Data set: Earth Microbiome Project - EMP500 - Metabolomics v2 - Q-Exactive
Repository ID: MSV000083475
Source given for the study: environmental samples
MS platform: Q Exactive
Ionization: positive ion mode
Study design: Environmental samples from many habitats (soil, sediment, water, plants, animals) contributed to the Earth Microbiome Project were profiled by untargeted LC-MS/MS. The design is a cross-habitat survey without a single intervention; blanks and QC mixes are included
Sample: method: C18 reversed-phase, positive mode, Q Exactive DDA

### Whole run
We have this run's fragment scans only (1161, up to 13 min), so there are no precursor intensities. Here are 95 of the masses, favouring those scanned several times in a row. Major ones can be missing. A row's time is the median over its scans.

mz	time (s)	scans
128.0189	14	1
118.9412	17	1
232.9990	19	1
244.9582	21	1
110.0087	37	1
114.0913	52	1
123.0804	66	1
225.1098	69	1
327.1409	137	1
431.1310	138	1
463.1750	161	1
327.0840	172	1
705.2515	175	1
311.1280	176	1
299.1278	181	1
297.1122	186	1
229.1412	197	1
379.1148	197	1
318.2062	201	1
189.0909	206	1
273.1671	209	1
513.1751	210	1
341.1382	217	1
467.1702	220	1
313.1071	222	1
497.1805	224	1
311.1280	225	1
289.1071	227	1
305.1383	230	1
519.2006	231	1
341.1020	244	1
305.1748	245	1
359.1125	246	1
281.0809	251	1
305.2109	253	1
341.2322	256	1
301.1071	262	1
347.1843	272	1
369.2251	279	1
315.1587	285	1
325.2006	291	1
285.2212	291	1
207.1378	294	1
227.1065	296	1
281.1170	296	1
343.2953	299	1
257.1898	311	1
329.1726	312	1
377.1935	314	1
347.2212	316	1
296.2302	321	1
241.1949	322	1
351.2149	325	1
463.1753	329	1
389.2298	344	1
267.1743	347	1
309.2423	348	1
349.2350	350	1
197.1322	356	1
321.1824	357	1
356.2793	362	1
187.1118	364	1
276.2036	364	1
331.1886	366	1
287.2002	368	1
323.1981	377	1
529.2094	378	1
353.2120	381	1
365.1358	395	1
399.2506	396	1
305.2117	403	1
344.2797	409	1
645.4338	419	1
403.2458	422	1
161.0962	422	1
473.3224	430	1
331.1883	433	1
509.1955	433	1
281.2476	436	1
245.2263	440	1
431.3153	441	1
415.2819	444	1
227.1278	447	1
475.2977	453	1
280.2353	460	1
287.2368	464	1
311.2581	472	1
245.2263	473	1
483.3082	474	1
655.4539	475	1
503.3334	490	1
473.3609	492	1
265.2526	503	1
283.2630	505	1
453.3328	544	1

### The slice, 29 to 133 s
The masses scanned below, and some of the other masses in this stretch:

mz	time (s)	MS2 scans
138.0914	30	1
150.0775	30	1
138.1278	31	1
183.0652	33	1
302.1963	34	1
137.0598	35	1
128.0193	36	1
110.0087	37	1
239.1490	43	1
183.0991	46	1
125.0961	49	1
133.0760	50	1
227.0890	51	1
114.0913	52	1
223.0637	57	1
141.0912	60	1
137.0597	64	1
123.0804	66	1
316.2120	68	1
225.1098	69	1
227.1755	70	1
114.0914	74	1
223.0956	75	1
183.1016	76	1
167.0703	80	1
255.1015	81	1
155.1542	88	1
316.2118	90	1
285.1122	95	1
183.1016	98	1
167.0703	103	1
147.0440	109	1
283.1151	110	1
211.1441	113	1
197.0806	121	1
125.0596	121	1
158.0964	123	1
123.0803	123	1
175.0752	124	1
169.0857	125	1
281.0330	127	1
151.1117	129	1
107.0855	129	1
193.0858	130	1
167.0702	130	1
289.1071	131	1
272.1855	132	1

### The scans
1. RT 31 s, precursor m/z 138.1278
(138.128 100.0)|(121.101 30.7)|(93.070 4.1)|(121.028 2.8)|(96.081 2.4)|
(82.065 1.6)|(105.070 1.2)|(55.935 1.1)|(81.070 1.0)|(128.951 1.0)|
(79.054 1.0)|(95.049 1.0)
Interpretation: Composition C9H16N+; not identified further.

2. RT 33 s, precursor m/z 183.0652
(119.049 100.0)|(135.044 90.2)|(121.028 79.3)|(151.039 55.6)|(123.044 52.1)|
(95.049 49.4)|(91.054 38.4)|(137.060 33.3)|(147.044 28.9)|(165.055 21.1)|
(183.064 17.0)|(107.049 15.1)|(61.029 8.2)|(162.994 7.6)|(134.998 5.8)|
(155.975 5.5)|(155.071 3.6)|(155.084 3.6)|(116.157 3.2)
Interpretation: Likely formula C9H10O4 ([M+H]+, ion C9H11O4+).
Candidates for C9H10O4 [M+H]+, with the chance of each:
0.26 2,3-dihydroxy-1-(2-hydroxyphenyl)propan-1-one, O=C(c1ccccc1O)C(O)CO
0.26 2,3-dihydroxy-1-(4-hydroxyphenyl)propan-1-one, O=C(c1ccc(O)cc1)C(O)CO
0.21 Hydroxyphenyllactic acid, O=C(O)C(O)Cc1ccc(O)cc1
0.27 none of these

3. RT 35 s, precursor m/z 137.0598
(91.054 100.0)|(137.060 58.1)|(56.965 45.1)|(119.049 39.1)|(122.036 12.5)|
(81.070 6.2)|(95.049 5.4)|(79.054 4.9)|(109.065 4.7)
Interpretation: Composition C8H9O2+; not identified further.

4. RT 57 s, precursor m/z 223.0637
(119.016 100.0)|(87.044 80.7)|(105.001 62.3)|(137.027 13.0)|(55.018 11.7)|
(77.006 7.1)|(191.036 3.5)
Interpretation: Fragment formulas: 137.027 C4H9O3S+, 119.016 C4H7O2S+, 105.001 C3H5O2S+, 87.044 C4H7O2+, 77.006 C2H5OS+, 55.018 C3H3O+. [M+H]+ of C8H14O5S; best candidate, uncertain: methyl 3-(3-methoxy-3-oxopropyl)sulfinylpropanoate, COC(=O)CCS(=O)CCC(=O)OC. Class: Carboxylic acids and derivatives.
Candidates for C8H14O5S [M+H]+, with the chance of each:
0.53 methyl 3-(3-methoxy-3-oxopropyl)sulfinylpropanoate, COC(=O)CCS(=O)CCC(=O)OC
0.47 none of these

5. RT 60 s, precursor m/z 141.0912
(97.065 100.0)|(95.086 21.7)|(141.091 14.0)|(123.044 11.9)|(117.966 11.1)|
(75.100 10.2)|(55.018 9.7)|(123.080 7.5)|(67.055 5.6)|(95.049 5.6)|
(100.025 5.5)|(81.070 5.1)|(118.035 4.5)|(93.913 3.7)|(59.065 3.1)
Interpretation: Assigned product ions: 123.080 C8H11O+, 97.065 C6H9O+, 95.086 C7H11+, 55.018 C3H3O+. Composition C8H13O2+; not identified further.

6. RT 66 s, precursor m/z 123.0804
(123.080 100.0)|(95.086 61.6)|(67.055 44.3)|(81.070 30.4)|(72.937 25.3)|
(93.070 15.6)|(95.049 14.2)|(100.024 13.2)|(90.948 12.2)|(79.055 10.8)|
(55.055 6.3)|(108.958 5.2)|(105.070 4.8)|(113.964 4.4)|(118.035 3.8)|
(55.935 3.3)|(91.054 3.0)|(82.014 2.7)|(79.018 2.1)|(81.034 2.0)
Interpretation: Composition C8H11O+; not identified further.

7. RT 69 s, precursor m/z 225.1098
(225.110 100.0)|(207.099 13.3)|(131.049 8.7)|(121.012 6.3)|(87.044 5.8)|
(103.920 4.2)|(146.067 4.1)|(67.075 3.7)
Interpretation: Precursor loses H2O to 207.099. Tentative composition C10H18NaO4+.

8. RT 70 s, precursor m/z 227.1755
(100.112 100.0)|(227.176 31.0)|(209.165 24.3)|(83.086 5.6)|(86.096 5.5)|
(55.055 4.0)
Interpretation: Fragment formulas: 209.165 C12H21N2O+, 100.112 C6H14N+, 86.096 C5H12N+, 83.086 C6H11+. Composition C12H23N2O2+; not identified further.

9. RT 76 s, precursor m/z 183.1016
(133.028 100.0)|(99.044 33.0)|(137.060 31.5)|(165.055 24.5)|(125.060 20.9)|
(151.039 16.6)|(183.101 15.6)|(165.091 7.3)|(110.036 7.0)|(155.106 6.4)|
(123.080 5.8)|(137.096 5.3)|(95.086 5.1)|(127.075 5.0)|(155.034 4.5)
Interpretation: Precursor loses C2H6O to 137.060. Fragments: 137.060 C8H9O2+, 99.044 C5H7O2+. Likely formula C10H14O3 ([M+H]+, ion C10H15O3+). Much of the strong signal is not assigned to this ion.

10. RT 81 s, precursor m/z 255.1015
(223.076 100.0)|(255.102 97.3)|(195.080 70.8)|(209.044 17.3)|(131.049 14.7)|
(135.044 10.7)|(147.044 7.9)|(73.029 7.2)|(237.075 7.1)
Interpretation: Assigned ions: 223.076 C15H11O2+, 195.080 C14H11O+, 147.044 C9H7O2+, 135.044 C8H7O2+, 131.049 C9H7O+, 73.029 C3H5O2+. Composition C16H15O3+; not identified further.

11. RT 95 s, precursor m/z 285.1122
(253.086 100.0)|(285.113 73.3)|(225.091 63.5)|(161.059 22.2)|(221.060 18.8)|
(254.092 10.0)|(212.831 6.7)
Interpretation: Composition C17H17O4+; not identified further.

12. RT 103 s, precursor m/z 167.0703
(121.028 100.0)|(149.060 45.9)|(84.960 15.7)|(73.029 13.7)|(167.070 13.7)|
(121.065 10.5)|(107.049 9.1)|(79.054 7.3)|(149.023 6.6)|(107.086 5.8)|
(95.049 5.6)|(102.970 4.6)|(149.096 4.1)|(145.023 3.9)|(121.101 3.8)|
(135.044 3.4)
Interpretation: Peaks explained: 149.060 C9H9O2+, 121.065 C8H9O+, 121.028 C7H5O2+, 107.049 C7H7O+, 79.054 C6H7+, 73.029 C3H5O2+. Composition C9H11O3+; not identified further. Class: Organooxygen compounds.

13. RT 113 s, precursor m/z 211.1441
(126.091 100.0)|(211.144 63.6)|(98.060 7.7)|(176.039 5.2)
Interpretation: Fragment formulas: 126.091 C7H12NO+, 98.060 C5H8NO+. Composition C11H19N2O2+; not identified further.
Candidates for C11H18N2O2 [M+H]+, with the chance of each:
0.13 1-[3-(2-oxopyrrolidin-1-yl)propyl]pyrrolidin-2-one, O=C1CCCN1CCCN1CCCC1=O
0.87 none of these

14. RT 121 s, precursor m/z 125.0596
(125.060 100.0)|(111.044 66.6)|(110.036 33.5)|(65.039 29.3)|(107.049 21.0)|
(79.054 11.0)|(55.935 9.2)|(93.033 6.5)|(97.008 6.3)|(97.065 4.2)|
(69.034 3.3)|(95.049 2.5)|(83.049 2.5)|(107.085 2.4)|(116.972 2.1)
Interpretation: Composition C7H9O2+; not identified further. May be an in-source fragment.

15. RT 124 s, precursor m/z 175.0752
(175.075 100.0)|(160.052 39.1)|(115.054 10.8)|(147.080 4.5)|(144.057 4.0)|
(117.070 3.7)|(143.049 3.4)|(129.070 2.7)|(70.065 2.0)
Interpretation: Composition C11H11O2+; not identified further.

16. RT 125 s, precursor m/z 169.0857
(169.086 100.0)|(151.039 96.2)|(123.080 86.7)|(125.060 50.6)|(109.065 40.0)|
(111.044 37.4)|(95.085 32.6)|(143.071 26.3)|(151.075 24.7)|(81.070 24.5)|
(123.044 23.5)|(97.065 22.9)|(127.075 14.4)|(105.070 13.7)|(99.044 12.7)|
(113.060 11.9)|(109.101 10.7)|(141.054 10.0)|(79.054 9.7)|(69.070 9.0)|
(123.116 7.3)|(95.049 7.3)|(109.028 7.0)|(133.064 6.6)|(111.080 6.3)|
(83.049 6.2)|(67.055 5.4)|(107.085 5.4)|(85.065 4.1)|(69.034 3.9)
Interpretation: Precursor loses H2O to 151.075, CH2O2 to 123.080, C2H4O2 to 109.065, C2H2O3 to 95.085. Likely formula C9H12O3 ([M+H]+, ion C9H13O3+).

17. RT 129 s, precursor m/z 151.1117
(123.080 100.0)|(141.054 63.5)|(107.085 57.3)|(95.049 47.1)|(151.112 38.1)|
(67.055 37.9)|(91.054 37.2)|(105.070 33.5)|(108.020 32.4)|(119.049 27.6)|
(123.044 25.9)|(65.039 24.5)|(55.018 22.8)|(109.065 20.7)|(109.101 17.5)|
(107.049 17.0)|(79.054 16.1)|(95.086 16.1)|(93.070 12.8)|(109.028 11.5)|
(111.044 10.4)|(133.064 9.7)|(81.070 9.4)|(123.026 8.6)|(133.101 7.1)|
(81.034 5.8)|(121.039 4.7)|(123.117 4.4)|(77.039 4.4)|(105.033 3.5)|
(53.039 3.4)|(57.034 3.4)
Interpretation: Composition C10H15O+; not identified further.

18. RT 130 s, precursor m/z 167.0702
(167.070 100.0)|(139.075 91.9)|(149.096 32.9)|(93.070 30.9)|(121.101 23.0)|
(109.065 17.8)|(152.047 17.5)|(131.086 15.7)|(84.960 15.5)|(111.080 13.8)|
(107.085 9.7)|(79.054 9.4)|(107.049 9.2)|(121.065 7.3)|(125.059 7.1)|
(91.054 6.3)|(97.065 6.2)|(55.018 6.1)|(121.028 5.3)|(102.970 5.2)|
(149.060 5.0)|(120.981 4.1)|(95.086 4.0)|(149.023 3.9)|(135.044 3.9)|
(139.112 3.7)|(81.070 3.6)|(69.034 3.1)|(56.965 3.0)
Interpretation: Assigned product ions: 139.075 C8H11O2+, 93.070 C7H9+. Composition C9H11O3+; not identified further.

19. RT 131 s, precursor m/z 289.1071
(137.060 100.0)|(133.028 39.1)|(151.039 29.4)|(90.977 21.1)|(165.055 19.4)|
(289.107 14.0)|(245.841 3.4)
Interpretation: Fragments: 137.060 C8H9O2+, 133.028 C8H5O2+. Likely formula C16H16O5 ([M+H]+, ion C16H17O5+). Class: Stilbenes.
Candidates for C16H16O5 [M+H]+, with the chance of each:
0.12 1,2-bis(4-hydroxy-3-methoxyphenyl)ethanone, COc1cc(CC(=O)c2ccc(O)c(OC)c2)ccc1O
0.03 COc1ccc(C(=O)Cc2ccc(O)c(OC)c2)c(O)c1
0.85 none of these

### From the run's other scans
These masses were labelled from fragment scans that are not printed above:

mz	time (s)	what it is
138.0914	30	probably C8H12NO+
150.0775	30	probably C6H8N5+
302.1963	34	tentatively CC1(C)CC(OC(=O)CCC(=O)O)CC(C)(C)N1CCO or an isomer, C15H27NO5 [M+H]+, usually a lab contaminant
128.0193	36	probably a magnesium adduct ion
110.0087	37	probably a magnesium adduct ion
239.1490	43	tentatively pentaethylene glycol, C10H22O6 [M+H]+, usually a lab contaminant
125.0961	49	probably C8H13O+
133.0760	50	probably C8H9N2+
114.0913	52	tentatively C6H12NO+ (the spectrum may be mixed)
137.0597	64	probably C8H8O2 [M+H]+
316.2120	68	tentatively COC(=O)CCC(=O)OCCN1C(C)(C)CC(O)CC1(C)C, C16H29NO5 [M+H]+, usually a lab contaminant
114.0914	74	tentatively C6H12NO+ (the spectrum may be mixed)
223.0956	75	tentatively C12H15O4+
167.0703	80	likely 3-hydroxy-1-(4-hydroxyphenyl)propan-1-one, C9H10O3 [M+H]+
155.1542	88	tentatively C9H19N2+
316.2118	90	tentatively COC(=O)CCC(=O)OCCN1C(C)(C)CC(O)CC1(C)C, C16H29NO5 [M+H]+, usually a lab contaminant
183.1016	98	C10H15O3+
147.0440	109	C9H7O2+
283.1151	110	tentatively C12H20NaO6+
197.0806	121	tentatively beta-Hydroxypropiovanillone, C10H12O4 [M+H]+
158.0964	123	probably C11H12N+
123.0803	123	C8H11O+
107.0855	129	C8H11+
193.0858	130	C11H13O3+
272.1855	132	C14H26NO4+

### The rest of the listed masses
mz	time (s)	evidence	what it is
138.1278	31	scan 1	C9H16N+
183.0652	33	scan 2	probably C9H10O4 [M+H]+
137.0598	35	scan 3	C8H9O2+
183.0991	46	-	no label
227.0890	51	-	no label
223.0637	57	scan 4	tentatively methyl 3-(3-methoxy-3-oxopropyl)sulfinylpropanoate, C8H14O5S [M+H]+
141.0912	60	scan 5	C8H13O2+
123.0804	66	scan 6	C8H11O+
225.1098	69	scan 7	tentatively C10H18NaO4+
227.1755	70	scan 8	C12H23N2O2+
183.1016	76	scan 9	probably C10H14O3 [M+H]+ (the spectrum may be mixed)
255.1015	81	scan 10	C16H15O3+
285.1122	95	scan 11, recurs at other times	C17H17O4+ (perhaps background, or a peak's tail)
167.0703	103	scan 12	C9H11O3+
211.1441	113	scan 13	C11H19N2O2+
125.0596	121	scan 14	C7H9O2+
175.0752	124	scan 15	C11H11O2+
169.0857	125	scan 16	probably C9H12O3 [M+H]+
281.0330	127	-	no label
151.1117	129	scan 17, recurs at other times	C10H15O+ (perhaps background, or a peak's tail)
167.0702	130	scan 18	C9H11O3+
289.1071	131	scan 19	probably C16H16O5 [M+H]+